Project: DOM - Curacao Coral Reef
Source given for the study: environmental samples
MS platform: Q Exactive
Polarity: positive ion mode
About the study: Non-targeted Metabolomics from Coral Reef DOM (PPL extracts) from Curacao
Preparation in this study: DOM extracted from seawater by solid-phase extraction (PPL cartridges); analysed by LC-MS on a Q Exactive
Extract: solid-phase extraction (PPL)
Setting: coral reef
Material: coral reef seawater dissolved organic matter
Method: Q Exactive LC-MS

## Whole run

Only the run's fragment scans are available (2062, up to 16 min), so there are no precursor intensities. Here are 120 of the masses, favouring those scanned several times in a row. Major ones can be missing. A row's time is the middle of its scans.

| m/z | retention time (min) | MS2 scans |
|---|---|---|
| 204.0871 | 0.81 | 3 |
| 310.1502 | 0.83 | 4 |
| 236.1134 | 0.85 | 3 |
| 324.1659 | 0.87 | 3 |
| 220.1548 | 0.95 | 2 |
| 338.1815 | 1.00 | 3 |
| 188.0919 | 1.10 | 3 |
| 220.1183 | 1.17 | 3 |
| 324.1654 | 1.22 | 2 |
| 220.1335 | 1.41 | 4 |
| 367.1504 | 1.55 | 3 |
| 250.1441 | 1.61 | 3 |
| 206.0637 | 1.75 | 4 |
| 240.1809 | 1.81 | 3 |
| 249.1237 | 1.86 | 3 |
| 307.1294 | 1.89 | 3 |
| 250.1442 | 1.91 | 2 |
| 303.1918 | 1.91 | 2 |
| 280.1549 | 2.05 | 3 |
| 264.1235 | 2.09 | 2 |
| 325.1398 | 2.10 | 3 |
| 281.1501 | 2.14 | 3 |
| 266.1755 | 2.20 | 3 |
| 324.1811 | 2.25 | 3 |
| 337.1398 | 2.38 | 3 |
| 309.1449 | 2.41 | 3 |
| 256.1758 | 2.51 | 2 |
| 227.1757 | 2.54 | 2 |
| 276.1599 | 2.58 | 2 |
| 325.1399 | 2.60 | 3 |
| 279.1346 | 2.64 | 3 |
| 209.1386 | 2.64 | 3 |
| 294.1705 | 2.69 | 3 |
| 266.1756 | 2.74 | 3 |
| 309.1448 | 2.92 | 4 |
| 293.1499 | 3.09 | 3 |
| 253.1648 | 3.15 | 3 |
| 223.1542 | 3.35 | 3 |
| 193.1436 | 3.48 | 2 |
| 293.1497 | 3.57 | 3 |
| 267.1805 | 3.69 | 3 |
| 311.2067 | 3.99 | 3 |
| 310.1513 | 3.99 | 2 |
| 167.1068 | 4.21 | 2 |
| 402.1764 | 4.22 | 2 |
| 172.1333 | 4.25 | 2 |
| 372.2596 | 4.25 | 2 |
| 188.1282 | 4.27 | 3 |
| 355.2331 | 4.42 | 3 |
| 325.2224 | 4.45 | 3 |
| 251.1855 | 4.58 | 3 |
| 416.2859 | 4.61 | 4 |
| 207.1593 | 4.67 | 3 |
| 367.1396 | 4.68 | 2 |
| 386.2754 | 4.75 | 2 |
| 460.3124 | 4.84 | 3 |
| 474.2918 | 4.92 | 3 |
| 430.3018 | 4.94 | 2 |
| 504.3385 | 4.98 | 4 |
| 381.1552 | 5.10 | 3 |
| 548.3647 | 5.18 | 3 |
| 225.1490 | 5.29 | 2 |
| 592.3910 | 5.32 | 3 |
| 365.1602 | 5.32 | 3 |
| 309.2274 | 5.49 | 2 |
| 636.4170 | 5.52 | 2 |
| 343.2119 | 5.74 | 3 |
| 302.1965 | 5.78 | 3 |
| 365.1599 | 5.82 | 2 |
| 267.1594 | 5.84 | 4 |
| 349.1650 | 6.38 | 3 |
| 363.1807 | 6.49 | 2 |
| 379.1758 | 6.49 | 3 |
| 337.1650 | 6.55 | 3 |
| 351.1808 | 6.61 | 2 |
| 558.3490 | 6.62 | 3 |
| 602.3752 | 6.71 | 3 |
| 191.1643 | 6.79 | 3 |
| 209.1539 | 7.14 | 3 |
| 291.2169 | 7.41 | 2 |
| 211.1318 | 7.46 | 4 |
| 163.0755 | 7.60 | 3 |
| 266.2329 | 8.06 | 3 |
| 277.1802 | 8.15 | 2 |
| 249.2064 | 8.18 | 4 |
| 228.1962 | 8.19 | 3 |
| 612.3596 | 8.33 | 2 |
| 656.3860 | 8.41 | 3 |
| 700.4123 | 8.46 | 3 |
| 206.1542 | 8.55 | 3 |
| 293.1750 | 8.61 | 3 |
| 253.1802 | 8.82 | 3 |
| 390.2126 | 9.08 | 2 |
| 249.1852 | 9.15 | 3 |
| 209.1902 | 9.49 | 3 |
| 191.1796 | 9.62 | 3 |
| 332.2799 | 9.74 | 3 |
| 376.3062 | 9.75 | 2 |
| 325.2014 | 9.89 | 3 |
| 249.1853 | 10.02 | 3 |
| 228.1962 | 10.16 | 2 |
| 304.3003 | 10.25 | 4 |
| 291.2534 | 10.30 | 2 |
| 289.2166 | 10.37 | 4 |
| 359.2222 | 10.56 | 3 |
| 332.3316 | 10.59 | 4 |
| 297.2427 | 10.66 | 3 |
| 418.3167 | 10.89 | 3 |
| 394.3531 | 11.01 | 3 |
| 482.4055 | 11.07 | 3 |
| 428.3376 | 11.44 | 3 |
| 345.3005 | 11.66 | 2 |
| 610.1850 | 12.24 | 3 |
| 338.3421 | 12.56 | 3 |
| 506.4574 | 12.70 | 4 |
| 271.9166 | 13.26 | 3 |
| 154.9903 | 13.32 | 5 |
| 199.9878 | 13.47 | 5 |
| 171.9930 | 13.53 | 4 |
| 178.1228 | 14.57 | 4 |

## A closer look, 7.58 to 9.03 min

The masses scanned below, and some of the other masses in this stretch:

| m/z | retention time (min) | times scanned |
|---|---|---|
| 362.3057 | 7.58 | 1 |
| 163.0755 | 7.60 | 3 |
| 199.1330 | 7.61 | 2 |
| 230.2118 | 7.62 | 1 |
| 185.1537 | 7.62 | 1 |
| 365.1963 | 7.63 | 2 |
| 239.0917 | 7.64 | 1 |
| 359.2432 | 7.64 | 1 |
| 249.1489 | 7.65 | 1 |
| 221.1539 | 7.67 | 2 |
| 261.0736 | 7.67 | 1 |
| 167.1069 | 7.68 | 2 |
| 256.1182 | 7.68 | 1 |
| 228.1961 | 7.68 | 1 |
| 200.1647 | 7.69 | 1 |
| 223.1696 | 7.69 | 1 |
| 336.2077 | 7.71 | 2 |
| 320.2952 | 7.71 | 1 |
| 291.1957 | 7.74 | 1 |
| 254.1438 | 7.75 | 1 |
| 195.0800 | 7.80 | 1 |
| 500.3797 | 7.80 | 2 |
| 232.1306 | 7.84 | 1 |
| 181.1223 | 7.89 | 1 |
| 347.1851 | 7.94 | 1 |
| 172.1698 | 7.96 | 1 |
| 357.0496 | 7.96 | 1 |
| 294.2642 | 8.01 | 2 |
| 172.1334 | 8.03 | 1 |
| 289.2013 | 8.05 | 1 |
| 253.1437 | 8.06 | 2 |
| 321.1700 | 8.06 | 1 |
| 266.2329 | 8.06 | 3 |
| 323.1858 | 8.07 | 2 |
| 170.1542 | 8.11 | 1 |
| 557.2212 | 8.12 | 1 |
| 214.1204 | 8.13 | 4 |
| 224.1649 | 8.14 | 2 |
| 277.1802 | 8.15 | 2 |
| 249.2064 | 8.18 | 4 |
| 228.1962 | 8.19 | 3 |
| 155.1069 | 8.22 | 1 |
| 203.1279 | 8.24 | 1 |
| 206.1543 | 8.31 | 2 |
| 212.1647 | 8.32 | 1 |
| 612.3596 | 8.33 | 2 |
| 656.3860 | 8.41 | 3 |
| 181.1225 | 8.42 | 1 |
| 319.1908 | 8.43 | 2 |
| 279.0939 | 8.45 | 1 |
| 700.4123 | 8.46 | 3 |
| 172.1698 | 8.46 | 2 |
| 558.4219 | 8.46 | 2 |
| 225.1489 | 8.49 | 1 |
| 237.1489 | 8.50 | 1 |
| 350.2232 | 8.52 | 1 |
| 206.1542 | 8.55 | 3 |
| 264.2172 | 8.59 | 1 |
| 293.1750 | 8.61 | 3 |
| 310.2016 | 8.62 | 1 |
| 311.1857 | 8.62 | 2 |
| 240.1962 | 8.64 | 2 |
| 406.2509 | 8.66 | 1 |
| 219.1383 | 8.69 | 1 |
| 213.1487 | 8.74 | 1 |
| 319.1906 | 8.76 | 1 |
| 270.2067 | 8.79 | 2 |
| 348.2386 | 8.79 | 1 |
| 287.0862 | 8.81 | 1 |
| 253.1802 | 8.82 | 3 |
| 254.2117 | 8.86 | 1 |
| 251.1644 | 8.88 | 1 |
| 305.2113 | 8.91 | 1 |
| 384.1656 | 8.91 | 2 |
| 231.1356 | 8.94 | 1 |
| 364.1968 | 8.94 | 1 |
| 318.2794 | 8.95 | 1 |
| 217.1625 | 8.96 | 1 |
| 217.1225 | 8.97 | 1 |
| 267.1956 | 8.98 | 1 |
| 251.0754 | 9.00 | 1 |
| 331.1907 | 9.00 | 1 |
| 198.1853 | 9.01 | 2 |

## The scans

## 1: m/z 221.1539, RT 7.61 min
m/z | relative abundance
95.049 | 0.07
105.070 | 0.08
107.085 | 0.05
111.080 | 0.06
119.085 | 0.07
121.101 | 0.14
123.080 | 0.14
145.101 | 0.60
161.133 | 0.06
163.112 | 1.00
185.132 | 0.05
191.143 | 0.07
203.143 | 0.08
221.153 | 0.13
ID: The ion is C14H21O2+. Confidence 1.00.
Annotated peaks:
221.153 C14H21O2+ precursor
203.143 C14H19O+ loss of H2O
191.143 C13H19O+ loss of CH2O
185.132 C14H17+ loss of 2 H2O
163.112 C11H15O+ loss of C3H6O
161.133 C12H17+ loss of C2H4O2
145.101 C11H13+ loss of C3H8O2
123.080 C8H11O+ loss of C6H10O
121.101 C9H13+ loss of C5H8O2
119.085 C9H11+ loss of C5H10O2
111.080 C7H11O+ loss of C7H10O
107.085 C8H11+ loss of C6H10O2
105.070 C8H9+ loss of C6H12O2
95.049 C6H7O+ loss of C8H14O

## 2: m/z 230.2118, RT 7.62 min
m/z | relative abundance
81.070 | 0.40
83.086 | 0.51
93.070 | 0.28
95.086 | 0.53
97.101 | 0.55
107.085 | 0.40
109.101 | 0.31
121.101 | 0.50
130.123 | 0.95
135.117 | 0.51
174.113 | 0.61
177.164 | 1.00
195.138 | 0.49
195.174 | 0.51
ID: The ion is C13H28NO2+. Confidence 1.00.
Annotated peaks:
195.174 C13H23O+ loss of H2O + NH3
177.164 C13H21+ loss of 2 H2O + NH3
135.117 C10H15+
121.101 C9H13+
109.101 C8H13+
107.085 C8H11+
97.101 C7H13+ loss of C6H15NO2
95.086 C7H11+
93.070 C7H9+
83.086 C6H11+ loss of C7H17NO2
81.070 C6H9+

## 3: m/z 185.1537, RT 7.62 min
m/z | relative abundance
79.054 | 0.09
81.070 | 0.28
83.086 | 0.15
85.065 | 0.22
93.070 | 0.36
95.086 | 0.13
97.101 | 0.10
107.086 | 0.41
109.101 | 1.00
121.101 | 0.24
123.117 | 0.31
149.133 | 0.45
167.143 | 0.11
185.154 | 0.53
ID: C11H21O2+; most likely C11H20O2 as [M+H]+. No structure assigned. Confidence 0.90.
Annotated peaks:
185.154 C11H21O2+ precursor
167.143 C11H19O+ loss of H2O
149.133 C11H17+ loss of 2 H2O
123.117 C9H15+ loss of C2H6O2
121.101 C9H13+
109.101 C8H13+ loss of C3H8O2
107.086 C8H11+
97.101 C7H13+ loss of C4H8O2
95.086 C7H11+ loss of C4H10O2
93.070 C7H9+
85.065 C5H9O+ loss of C6H12O
83.086 C6H11+ loss of C5H10O2
81.070 C6H9+ loss of C5H12O2
79.054 C6H7+

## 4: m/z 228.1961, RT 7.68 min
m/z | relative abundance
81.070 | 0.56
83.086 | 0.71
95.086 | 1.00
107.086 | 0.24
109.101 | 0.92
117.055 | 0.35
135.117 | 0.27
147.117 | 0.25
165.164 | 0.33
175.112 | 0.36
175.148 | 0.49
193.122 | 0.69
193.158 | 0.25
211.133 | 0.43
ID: The ion is C13H26NO2+. Confidence 0.99.
Annotated peaks:
193.158 C13H21O+ loss of H2O + NH3
175.148 C13H19+ loss of 2 H2O + NH3
165.164 C12H21+ loss of CH5NO2
147.117 C11H15+
135.117 C10H15+
109.101 C8H13+ loss of C5H13NO2
107.086 C8H11+
95.086 C7H11+ loss of C6H15NO2
83.086 C6H11+ loss of C7H15NO2
81.070 C6H9+ loss of C7H17NO2

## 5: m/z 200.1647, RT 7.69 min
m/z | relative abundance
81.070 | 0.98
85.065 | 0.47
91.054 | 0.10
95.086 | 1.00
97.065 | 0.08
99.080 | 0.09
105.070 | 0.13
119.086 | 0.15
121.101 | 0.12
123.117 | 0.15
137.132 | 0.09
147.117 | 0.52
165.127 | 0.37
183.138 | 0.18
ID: The ion is C11H22NO2+. Confidence 0.96.
Annotated peaks:
183.138 C11H19O2+ loss of NH3
165.127 C11H17O+ loss of H2O + NH3
147.117 C11H15+ loss of 2 H2O + NH3
137.132 C10H17+ loss of CH5NO2
123.117 C9H15+ loss of C2H7NO2
121.101 C9H13+
119.086 C9H11+
105.070 C8H9+
99.080 C6H11O+ loss of C5H11NO
97.065 C6H9O+ loss of C5H13NO
95.086 C7H11+ loss of C4H11NO2
91.054 C7H7+
85.065 C5H9O+ loss of C6H13NO
81.070 C6H9+ loss of C5H13NO2

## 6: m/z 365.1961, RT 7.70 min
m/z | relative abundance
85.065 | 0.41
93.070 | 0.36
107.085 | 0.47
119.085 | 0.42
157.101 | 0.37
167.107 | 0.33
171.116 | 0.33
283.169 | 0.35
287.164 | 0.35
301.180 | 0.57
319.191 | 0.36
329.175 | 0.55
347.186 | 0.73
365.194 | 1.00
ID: C20H29O6+; most likely C20H28O6 as [M+H]+. No structure assigned. Confidence 0.83.
Annotated peaks:
365.194 C20H29O6+ precursor
347.186 C20H27O5+ loss of H2O
329.175 C20H25O4+ loss of 2 H2O
319.191 C19H27O4+ loss of CH2O2
301.180 C19H25O3+ loss of CH2O2 + H2O
287.164 C18H23O3+ loss of C2H6O3
283.169 C19H23O2+
171.116 C13H15+ loss of C7H14O6
167.107 C10H15O2+ loss of C10H14O4
157.101 C12H13+
119.085 C9H11+
107.085 C8H11+
93.070 C7H9+
85.065 C5H9O+

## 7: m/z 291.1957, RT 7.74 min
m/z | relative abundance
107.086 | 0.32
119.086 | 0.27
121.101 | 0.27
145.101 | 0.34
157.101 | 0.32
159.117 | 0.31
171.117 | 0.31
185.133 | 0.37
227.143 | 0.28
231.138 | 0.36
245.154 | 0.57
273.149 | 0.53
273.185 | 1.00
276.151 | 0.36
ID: C18H27O3+; most likely C18H26O3 as [M+H]+. No structure assigned. Confidence 0.71.
Annotated peaks:
273.185 C18H25O2+ loss of H2O
245.154 C16H21O2+ loss of C2H6O
231.138 C15H19O2+ loss of C3H8O
227.143 C16H19O+
185.133 C14H17+ loss of C4H10O3
171.117 C13H15+ loss of C5H12O3
159.117 C12H15+ loss of C6H12O3
157.101 C12H13+ loss of C6H14O3
145.101 C11H13+ loss of C7H14O3
121.101 C9H13+ loss of C9H14O3
119.086 C9H11+ loss of C9H16O3
107.086 C8H11+ loss of C10H16O3
Ranked candidates for C18H26O3 [M+H]+:
Ecklonialactone A, CCC1OC(=O)CCCCC=CCC=CC2C1CC1OC12, p=0.06
CCC1OC2C3CC1C2C=CCC=CCCCCC(=O)O3, p=0.05
not listed, p=0.89

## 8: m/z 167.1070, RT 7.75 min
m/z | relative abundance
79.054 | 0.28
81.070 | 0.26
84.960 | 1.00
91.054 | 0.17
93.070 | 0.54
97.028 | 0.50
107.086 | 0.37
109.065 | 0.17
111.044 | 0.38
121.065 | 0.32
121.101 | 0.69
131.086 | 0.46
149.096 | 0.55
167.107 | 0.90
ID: The ion is C10H15O2+. Confidence 1.00.
Annotated peaks:
167.107 C10H15O2+ precursor
149.096 C10H13O+ loss of H2O
131.086 C10H11+ loss of 2 H2O
121.101 C9H13+ loss of CH2O2
121.065 C8H9O+ loss of C2H6O
111.044 C6H7O2+ loss of C4H8
109.065 C7H9O+ loss of C3H6O
107.086 C8H11+ loss of C2H4O2
97.028 C5H5O2+ loss of C5H10
93.070 C7H9+ loss of C3H6O2
91.054 C7H7+ loss of C3H8O2
81.070 C6H9+ loss of C4H6O2
79.054 C6H7+ loss of C4H8O2

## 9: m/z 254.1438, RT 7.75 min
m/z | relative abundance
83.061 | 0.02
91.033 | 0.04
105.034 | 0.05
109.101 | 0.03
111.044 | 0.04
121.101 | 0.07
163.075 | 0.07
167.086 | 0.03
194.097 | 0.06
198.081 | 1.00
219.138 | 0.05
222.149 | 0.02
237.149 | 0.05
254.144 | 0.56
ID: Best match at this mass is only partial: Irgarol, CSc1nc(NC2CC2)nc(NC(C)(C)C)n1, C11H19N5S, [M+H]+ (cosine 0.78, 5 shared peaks). Mass differences fit C4H8 to 198.081. By mass alone: 121.101 C9H13+.

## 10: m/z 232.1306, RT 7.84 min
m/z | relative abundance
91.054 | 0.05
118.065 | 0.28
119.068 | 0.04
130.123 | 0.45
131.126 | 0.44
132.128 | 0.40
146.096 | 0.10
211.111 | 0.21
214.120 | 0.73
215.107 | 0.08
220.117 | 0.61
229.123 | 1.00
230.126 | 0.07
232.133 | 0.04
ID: Mass differences fit H2O to 214.120. By mass alone: 130.123 C7H16NO+, 91.054 C7H7+.

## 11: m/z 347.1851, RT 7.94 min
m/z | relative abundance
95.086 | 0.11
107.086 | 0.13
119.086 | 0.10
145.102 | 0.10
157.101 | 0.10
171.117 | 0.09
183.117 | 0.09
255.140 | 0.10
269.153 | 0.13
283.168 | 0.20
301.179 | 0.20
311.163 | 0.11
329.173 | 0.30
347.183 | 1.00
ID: Mass differences fit H2O to 329.173, 2 H2O to 311.163, CH2O2 to 301.179, CH2O2 + H2O to 283.168. By mass alone: 171.117 C13H15+, 157.101 C12H13+, 145.102 C11H13+, 119.086 C9H11+, 107.086 C8H11+, 95.086 C7H11+.

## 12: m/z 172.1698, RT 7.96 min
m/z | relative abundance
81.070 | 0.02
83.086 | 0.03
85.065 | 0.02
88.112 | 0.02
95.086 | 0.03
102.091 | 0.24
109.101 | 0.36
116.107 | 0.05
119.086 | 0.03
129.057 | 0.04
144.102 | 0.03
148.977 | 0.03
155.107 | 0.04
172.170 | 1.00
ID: C10H22NO+; most likely C10H21NO as [M+H]+. No structure assigned. Confidence 0.80.
Annotated peaks:
172.170 C10H22NO+ precursor
116.107 C6H14NO+ loss of C4H8
109.101 C8H13+
102.091 C5H12NO+ loss of C5H10
95.086 C7H11+
88.112 C5H14N+ loss of C5H8O
85.065 C5H9O+ loss of C5H13N
83.086 C6H11+ loss of C4H11NO
81.070 C6H9+

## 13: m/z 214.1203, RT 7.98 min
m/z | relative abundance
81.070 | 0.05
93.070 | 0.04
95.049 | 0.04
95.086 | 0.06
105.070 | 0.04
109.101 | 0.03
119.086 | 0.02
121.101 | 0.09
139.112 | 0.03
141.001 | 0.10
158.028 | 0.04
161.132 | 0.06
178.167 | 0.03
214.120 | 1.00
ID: Tentative composition C12H17NNaO+. Confidence 0.75.
Annotated peaks:
214.120 C12H17NNaO+ precursor
161.132 C12H17+ loss of NNaO
139.112 C9H15O+ loss of C3H2NNa
121.101 C9H13+ loss of C3H4NNaO
119.086 C9H11+ loss of C3H6NNaO
109.101 C8H13+ loss of C4H4NNaO
105.070 C8H9+ loss of C4H8NNaO
95.086 C7H11+ loss of C5H6NNaO
95.049 C6H7O+ loss of C6H10NNa
93.070 C7H9+ loss of C5H8NNaO
81.070 C6H9+ loss of C6H8NNaO

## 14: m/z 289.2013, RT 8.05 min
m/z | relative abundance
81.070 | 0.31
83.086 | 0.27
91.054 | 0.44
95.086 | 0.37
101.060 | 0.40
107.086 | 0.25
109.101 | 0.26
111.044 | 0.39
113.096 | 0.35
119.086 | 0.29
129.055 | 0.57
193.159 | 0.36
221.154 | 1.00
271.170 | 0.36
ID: Tentatively the lipid FA 14:1;O3 methyl ester (C15H28O5, [M+H]+). Confidence 0.51.
Annotated peaks:
221.154 C14H21O2+
193.159 C13H21O+
129.055 C6H9O3+ loss of C9H20O2
119.086 C9H11+
113.096 C7H13O+ loss of C8H16O4
111.044 C6H7O2+
109.101 C8H13+ loss of C7H16O5
107.086 C8H11+
101.060 C5H9O2+ loss of C10H20O3
95.086 C7H11+ loss of C8H18O5
91.054 C7H7+
83.086 C6H11+
81.070 C6H9+

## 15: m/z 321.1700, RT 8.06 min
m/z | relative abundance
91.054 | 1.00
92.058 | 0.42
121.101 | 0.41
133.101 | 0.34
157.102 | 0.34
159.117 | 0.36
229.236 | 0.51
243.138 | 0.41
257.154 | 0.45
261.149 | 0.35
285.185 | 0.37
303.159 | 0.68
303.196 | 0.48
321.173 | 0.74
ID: C18H25O5+; most likely C18H24O5 as [M+H]+. No structure assigned. Confidence 0.90.
Annotated peaks:
321.173 C18H25O5+ precursor
303.159 C18H23O4+ loss of H2O
261.149 C16H21O3+ loss of C2H4O2
257.154 C17H21O2+ loss of CH2O2 + H2O
243.138 C16H19O2+ loss of C2H6O3
159.117 C12H15+ loss of C6H10O5
157.102 C12H13+ loss of C6H12O5
133.101 C10H13+ loss of C8H12O5
121.101 C9H13+
91.054 C7H7+

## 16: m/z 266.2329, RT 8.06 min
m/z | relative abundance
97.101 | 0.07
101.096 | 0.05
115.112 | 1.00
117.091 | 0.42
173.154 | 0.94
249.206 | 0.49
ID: Likely Tri(propylene glycol) butyl ether, CCCCOCC(C)OCC(C)OCC(C)O (C13H28O4, [M+NH4]+). Confidence 0.71. Likely class: Organooxygen compounds.
Annotated peaks:
249.206 C13H29O4+ loss of NH3
173.154 C10H21O2+
117.091 C6H13O2+
115.112 C7H15O+
101.096 C6H13O+
97.101 C7H13+
Ranked candidates for C13H28O4 [M+NH4]+:
Tri(propylene glycol) butyl ether, CCCCOCC(C)OCC(C)OCC(C)O, p=0.71
3-[3-(3-butoxypropoxy)propoxy]propan-1-ol, CCCCOCCCOCCCOCCCO, p=0.08
not listed, p=0.21

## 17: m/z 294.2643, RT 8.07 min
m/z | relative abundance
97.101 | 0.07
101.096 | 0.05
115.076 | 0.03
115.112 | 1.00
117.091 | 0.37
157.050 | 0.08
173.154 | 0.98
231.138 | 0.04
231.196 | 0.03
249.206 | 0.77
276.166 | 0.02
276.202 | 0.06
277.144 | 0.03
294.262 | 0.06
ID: C15H36NO4+; most likely C15H32O4 as [M+NH4]+. No structure assigned. Confidence 0.89.
Annotated peaks:
294.262 C15H36NO4+ precursor
249.206 C13H29O4+ loss of C2H7N
117.091 C6H13O2+
115.112 C7H15O+
101.096 C6H13O+
97.101 C7H13+
Ranked candidates for C15H32O4 [M+NH4]+:
1-[2-[2-(2-ethoxypropoxy)propoxy]propoxy]butane, CCCCOCC(C)OCC(C)OCC(C)OCC, p=0.11
not listed, p=0.89

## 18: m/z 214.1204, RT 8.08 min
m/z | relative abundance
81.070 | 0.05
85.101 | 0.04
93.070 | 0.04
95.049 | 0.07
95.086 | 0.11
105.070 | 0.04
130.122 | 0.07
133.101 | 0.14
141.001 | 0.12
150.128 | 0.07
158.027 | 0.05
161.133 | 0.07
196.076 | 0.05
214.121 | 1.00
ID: Tentative composition C12H17NNaO+. This scan alone may not settle the call. Confidence 0.74.
Annotated peaks:
214.121 C12H17NNaO+ precursor
161.133 C12H17+ loss of NNaO
150.128 C10H16N+ loss of C2HNaO
133.101 C10H13+ loss of C2H4NNaO
105.070 C8H9+ loss of C4H8NNaO
95.086 C7H11+ loss of C5H6NNaO
95.049 C6H7O+ loss of C6H10NNa
93.070 C7H9+ loss of C5H8NNaO
85.101 C6H13+ loss of C6H4NNaO
81.070 C6H9+ loss of C6H8NNaO

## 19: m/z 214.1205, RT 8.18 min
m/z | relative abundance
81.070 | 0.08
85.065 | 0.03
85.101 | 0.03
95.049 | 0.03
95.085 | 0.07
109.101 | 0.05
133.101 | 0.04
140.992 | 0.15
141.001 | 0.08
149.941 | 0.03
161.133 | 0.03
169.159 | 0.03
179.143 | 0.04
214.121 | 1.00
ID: Tentative composition C12H17NNaO+. This scan alone may not settle the call. Confidence 0.74.
Annotated peaks:
214.121 C12H17NNaO+ precursor
161.133 C12H17+ loss of NNaO
133.101 C10H13+ loss of C2H4NNaO
109.101 C8H13+ loss of C4H4NNaO
95.085 C7H11+ loss of C5H6NNaO
95.049 C6H7O+ loss of C6H10NNa
85.101 C6H13+ loss of C6H4NNaO
85.065 C5H9O+ loss of C7H8NNa
81.070 C6H9+ loss of C6H8NNaO

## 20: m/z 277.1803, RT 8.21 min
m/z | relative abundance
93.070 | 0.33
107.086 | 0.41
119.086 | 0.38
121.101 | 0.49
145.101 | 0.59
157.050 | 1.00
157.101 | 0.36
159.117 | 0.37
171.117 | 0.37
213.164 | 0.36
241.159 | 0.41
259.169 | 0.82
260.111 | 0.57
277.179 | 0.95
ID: The ion is C17H25O3+. Confidence 1.00.
Annotated peaks:
277.179 C17H25O3+ precursor
259.169 C17H23O2+ loss of H2O
241.159 C17H21O+ loss of 2 H2O
213.164 C16H21+ loss of CH2O2 + H2O
171.117 C13H15+ loss of C4H10O3
159.117 C12H15+ loss of C5H10O3
157.101 C12H13+ loss of C5H12O3
145.101 C11H13+ loss of C6H12O3
121.101 C9H13+ loss of C8H12O3
119.086 C9H11+ loss of C8H14O3
107.086 C8H11+ loss of C9H14O3
93.070 C7H9+ loss of C10H16O3

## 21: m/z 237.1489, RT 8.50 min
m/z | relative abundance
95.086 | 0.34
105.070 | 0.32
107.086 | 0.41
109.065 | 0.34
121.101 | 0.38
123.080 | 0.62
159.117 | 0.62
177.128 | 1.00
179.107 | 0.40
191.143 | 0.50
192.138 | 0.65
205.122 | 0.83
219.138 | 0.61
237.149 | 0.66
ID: C14H21O3+; most likely C14H20O3 as [M+H]+. No structure assigned. Confidence 0.86.
Annotated peaks:
237.149 C14H21O3+ precursor
219.138 C14H19O2+ loss of H2O
205.122 C13H17O2+ loss of CH4O
191.143 C13H19O+ loss of CH2O2
179.107 C11H15O2+ loss of C3H6O
177.128 C12H17O+ loss of C2H4O2
159.117 C12H15+ loss of C2H6O3
123.080 C8H11O+ loss of C6H10O2
121.101 C9H13+ loss of C5H8O3
109.065 C7H9O+ loss of C7H12O2
107.086 C8H11+ loss of C6H10O3
105.070 C8H9+ loss of C6H12O3
95.086 C7H11+ loss of C7H10O3

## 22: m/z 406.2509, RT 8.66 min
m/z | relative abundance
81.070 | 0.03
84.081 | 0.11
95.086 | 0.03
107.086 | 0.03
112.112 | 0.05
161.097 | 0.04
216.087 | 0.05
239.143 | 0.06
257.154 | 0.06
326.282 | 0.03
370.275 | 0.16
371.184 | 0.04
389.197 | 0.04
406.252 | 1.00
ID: Tentative formulas, best first: C24H37ClNO2+, score 0.12. Mass differences fit HCl to 370.275. By mass alone: 112.112 C7H14N+, 107.086 C8H11+, 95.086 C7H11+, 84.081 C5H10N+, 81.070 C6H9+. Commonly read as 84.081 (lysine or pipecolate immonium), though other structures fit.

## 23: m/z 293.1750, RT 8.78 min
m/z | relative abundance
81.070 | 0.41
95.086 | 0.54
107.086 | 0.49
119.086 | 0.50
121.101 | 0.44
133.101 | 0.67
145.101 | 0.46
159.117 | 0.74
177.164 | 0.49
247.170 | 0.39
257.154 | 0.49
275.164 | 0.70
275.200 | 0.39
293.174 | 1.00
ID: The ion is C17H25O4+. Confidence 1.00.
Annotated peaks:
293.174 C17H25O4+ precursor
275.164 C17H23O3+ loss of H2O
257.154 C17H21O2+ loss of 2 H2O
247.170 C16H23O2+ loss of CH2O2
177.164 C13H21+ loss of C4H4O4
159.117 C12H15+ loss of C5H10O4
145.101 C11H13+ loss of C6H12O4
133.101 C10H13+ loss of C7H12O4
121.101 C9H13+ loss of C8H12O4
119.086 C9H11+ loss of C8H14O4
107.086 C8H11+ loss of C9H14O4
95.086 C7H11+ loss of C10H14O4
81.070 C6H9+

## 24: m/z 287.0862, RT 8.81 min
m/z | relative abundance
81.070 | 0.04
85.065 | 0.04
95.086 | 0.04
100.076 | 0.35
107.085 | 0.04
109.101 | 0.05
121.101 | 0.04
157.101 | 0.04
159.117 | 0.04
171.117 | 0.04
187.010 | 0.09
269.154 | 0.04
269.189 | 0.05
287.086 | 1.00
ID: By mass alone: 171.117 C13H15+, 157.101 C12H13+, 121.101 C9H13+, 107.085 C8H11+, 100.076 C5H10NO+, 95.086 C7H11+, 85.065 C5H9O+, 81.070 C6H9+.

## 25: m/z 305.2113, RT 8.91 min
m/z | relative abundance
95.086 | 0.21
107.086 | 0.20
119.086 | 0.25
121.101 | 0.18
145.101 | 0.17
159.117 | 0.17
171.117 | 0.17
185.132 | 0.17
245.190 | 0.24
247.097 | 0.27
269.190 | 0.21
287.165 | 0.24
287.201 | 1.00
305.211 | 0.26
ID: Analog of parthenolide (C=C1C(=O)OC2C1CCC(C)=CCCC1(C)OC21); mass difference +56.0626, +C4H8. (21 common, 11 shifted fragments) Formula C19H28O3, [M+H]+. The formula is firmer than the structure.
Annotated peaks:
305.211 C19H29O3+ precursor
287.201 C19H27O2+ loss of H2O
269.190 C19H25O+ loss of 2 H2O
245.190 C17H25O+ loss of C2H4O2
185.132 C14H17+ loss of C5H12O3
171.117 C13H15+ loss of C6H14O3
159.117 C12H15+ loss of C7H14O3
145.101 C11H13+ loss of C8H16O3
121.101 C9H13+ loss of C10H16O3
119.086 C9H11+ loss of C10H18O3
107.086 C8H11+ loss of C11H18O3
95.086 C7H11+

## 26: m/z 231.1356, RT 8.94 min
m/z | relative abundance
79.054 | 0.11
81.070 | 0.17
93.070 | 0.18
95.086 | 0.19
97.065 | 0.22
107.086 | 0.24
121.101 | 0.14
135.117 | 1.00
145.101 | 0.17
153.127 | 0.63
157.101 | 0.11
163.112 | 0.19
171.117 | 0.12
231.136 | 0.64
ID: The ion is C13H20NaO2+. This ion alone may not settle the call. Confidence 0.95.
Annotated peaks:
231.136 C13H20NaO2+ precursor
171.117 C13H15+
163.112 C11H15O+ loss of C2H5NaO
157.101 C12H13+
153.127 C10H17O+ loss of C3H3NaO
145.101 C11H13+
135.117 C10H15+ loss of C3H5NaO2
121.101 C9H13+ loss of C4H7NaO2
107.086 C8H11+ loss of C5H9NaO2
97.065 C6H9O+ loss of C7H11NaO
95.086 C7H11+ loss of C6H9NaO2
93.070 C7H9+ loss of C6H11NaO2
81.070 C6H9+ loss of C7H11NaO2
79.054 C6H7+ loss of C7H13NaO2

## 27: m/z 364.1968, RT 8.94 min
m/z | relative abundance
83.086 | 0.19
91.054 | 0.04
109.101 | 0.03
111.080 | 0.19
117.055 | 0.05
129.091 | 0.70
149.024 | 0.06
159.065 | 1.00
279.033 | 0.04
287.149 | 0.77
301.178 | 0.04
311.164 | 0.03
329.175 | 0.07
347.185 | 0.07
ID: C16H30NO8+; most likely C16H26O8 as [M+NH4]+. No structure assigned. Confidence 1.00.
Annotated peaks:
287.149 C14H23O6+ loss of C2H7NO2
159.065 C7H11O4+
149.024 C8H5O3+
129.091 C7H13O2+
117.055 C5H9O3+
111.080 C7H11O+
91.054 C7H7+
83.086 C6H11+

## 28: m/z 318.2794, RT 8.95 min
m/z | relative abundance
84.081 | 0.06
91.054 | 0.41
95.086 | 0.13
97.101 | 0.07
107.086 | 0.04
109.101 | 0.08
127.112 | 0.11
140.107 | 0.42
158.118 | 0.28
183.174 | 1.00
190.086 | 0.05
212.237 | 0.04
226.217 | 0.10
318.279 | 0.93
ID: The ion is C21H36NO+. Confidence 0.97.
Annotated peaks:
318.279 C21H36NO+ precursor
226.217 C14H28NO+ loss of C7H8
183.174 C12H23O+ loss of C9H13N
140.107 C8H14NO+ loss of C13H22
127.112 C8H15O+ loss of C13H21N
109.101 C8H13+
97.101 C7H13+
95.086 C7H11+
91.054 C7H7+
84.081 C5H10N+

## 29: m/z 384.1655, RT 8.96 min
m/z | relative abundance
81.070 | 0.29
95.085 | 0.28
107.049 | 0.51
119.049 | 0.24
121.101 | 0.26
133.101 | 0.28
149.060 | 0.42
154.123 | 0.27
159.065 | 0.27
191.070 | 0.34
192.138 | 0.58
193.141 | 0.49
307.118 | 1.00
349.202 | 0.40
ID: Tentative composition C18H26NO8+. Confidence 0.57.
Annotated peaks:
307.118 C16H19O6+ loss of C2H7NO2
192.138 C12H18NO+ loss of C6H8O7
191.070 C11H11O3+ loss of C7H15NO5
159.065 C7H11O4+
154.123 C9H16NO+
149.060 C9H9O2+
133.101 C10H13+
121.101 C9H13+
119.049 C8H7O+
107.049 C7H7O+
95.085 C7H11+
81.070 C6H9+
Ranked candidates for C18H25NO8 [M+H]+:
COC(=O)OCC(C)(C)c1cc(C(C)(C)C)c([N+](=O)[O-])cc1OC(=O)OC, p=0.13
not listed, p=0.87

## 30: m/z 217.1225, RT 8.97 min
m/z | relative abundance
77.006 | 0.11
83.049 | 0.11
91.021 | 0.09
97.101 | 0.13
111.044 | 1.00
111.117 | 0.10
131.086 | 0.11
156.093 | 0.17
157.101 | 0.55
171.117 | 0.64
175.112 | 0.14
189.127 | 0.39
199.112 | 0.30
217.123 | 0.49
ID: The ion is C14H17O2+. Confidence 1.00.
Annotated peaks:
217.123 C14H17O2+ precursor
199.112 C14H15O+ loss of H2O
189.127 C13H17O+ loss of CO
175.112 C12H15O+ loss of C2H2O
171.117 C13H15+ loss of CH2O2
157.101 C12H13+ loss of C2H4O2
156.093 C12H12+•
131.086 C10H11+ loss of C4H6O2
111.044 C6H7O2+ loss of C8H10
97.101 C7H13+ loss of C7H4O2
83.049 C5H7O+ loss of C9H10O

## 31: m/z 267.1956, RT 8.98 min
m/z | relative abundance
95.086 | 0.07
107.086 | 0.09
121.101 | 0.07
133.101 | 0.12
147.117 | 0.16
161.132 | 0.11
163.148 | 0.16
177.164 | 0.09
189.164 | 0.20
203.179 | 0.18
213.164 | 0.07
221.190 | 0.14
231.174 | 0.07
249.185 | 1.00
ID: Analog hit: 12,15-dihydroxy-7-methyl-8-oxabicyclo[11.3.0]hexadeca-2,10-dien-9-one | CC1CCCC=CC2CC(O)CC2C(O)C=CC(=O)O1 | [M+H-H2O]+ | delta +4.0313 | +H4. (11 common, 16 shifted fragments) That gives C16H27O3+. Treat the relationship as a lead only.
Annotated peaks:
249.185 C16H25O2+ loss of H2O
231.174 C16H23O+ loss of 2 H2O
221.190 C15H25O+ loss of CH2O2
213.164 C16H21+ loss of 3 H2O
203.179 C15H23+ loss of CH2O2 + H2O
189.164 C14H21+ loss of C2H6O3
177.164 C13H21+ loss of C3H6O3
163.148 C12H19+ loss of C4H8O3
161.132 C12H17+ loss of C4H10O3
147.117 C11H15+ loss of C5H12O3
133.101 C10H13+ loss of C6H14O3
121.101 C9H13+ loss of C7H14O3
107.086 C8H11+ loss of C8H16O3
95.086 C7H11+ loss of C9H16O3

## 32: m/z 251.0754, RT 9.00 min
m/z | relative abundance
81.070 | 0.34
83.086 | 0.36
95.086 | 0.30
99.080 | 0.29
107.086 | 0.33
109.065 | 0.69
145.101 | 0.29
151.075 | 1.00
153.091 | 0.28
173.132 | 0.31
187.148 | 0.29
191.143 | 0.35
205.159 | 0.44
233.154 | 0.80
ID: By mass alone: 153.091 C9H13O2+, 151.075 C9H11O2+, 145.101 C11H13+, 109.065 C7H9O+, 107.086 C8H11+, 99.080 C6H11O+, 95.086 C7H11+, 83.086 C6H11+, 81.070 C6H9+.

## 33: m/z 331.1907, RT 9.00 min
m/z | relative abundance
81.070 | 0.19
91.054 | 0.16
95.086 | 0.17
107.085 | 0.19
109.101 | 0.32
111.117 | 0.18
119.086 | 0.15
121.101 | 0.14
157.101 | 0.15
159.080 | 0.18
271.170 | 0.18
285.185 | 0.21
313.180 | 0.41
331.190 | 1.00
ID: The ion is C20H27O4+. Confidence 1.00.
Annotated peaks:
331.190 C20H27O4+ precursor
313.180 C20H25O3+ loss of H2O
285.185 C19H25O2+ loss of CH2O2
271.170 C18H23O2+ loss of C2H4O2
159.080 C11H11O+ loss of C9H16O3
157.101 C12H13+ loss of C8H14O4
121.101 C9H13+
119.086 C9H11+
111.117 C8H15+
109.101 C8H13+
107.085 C8H11+
95.086 C7H11+
91.054 C7H7+
81.070 C6H9+

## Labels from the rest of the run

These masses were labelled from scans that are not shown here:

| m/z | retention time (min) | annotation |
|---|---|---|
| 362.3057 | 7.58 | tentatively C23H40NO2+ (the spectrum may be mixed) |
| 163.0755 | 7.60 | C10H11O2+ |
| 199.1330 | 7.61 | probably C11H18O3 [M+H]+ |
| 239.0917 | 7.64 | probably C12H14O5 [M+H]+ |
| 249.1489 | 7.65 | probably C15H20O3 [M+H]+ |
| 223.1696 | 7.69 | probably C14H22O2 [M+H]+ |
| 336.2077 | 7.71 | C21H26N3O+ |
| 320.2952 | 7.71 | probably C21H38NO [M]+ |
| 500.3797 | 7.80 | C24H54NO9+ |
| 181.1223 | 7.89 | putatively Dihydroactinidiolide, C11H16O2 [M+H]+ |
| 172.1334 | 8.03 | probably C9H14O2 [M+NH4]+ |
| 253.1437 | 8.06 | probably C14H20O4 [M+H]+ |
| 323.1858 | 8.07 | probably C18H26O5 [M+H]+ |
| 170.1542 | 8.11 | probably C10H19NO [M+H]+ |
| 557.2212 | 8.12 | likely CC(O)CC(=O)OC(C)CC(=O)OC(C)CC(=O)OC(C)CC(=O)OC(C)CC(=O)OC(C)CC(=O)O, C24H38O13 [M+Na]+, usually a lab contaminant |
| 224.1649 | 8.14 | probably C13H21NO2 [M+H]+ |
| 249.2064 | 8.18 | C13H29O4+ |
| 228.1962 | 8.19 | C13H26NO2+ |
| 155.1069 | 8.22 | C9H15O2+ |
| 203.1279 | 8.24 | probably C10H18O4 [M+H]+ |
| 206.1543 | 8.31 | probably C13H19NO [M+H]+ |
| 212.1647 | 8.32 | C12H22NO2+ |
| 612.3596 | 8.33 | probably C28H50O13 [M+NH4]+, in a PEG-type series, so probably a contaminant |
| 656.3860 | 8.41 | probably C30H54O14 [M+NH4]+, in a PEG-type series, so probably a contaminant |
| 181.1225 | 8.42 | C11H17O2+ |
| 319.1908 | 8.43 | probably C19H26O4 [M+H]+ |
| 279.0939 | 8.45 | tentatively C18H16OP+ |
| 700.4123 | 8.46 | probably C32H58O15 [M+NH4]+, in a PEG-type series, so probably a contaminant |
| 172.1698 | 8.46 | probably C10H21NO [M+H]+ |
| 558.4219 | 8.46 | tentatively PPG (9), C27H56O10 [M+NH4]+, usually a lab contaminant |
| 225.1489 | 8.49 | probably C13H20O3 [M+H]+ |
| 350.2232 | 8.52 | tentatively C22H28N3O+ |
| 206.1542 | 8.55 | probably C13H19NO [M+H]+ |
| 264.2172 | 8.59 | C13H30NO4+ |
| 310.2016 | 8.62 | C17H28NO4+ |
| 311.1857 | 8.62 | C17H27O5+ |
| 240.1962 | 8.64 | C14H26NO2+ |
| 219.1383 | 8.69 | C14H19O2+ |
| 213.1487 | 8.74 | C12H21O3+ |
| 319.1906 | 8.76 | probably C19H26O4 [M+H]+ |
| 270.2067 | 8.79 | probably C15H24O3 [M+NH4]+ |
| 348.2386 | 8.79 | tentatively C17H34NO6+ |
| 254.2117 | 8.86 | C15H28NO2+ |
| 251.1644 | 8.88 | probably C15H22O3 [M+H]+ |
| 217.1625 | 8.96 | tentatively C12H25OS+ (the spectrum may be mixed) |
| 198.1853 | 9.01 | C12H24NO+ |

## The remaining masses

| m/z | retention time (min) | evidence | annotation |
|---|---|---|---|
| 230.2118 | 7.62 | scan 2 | C13H28NO2+ |
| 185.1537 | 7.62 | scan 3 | probably C11H20O2 [M+H]+ |
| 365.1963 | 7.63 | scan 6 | probably C20H28O6 [M+H]+ |
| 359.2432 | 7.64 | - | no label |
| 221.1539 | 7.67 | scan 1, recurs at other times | C14H21O2+ (perhaps background, or a peak's tail) |
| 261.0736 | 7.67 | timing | probably [M+Na]+ of the molecule that gives 239.0917 (C12H14O5) |
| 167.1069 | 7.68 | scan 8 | C10H15O2+ |
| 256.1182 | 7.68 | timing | probably [M+NH4]+ of the molecule that gives 239.0917 (C12H14O5) |
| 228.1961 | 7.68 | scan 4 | C13H26NO2+ |
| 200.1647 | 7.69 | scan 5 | C11H22NO2+ |
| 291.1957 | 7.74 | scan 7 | probably C18H26O3 [M+H]+ |
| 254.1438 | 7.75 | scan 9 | no label |
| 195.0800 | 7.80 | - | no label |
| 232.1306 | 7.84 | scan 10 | no label |
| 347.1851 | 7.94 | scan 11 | no label |
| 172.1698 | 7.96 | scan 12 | probably C10H21NO [M+H]+ |
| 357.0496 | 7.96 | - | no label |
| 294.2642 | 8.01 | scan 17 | probably C15H32O4 [M+NH4]+ |
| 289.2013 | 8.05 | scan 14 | tentatively FA 14:1;O3 methyl ester, C15H28O5 [M+H]+ |
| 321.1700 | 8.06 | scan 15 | probably C18H24O5 [M+H]+ |
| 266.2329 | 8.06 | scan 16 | likely Tri(propylene glycol) butyl ether, C13H28O4 [M+NH4]+, usually a lab contaminant |
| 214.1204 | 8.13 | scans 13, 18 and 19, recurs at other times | tentatively C12H17NNaO+ (perhaps background, or a peak's tail) |
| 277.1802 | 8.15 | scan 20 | C17H25O3+ |
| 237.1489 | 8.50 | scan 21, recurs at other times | probably C14H20O3 [M+H]+ (perhaps background, or a peak's tail) |
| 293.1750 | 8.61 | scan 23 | C17H25O4+ |
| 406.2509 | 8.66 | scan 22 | no label |
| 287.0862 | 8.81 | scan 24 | no label |
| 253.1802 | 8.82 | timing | probably [M+H]+ of the molecule that gives 270.2067 (C15H24O3) |
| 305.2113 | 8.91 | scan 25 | probably C19H28O3 [M+H]+ |
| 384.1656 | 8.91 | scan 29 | tentatively C18H26NO8+ |
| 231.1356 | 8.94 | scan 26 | probably C13H20NaO2+ |
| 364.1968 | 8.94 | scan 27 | probably C16H26O8 [M+NH4]+ |
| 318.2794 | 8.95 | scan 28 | C21H36NO+ |
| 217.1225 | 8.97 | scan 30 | C14H17O2+ |
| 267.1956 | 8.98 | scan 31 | C16H27O3+ |
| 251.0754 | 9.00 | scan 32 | no label |
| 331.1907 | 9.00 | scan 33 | C20H27O4+ |

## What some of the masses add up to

- At 7.64 min, 3 masses probably come from one molecule, C12H14O5: 239.0917 [M+H]+, 261.0736 [M+Na]+ and 256.1182 [M+NH4]+.
- At 8.79 min, 2 masses probably come from one molecule, C15H24O3: 270.2067 [M+NH4]+ and 253.1802 [M+H]+.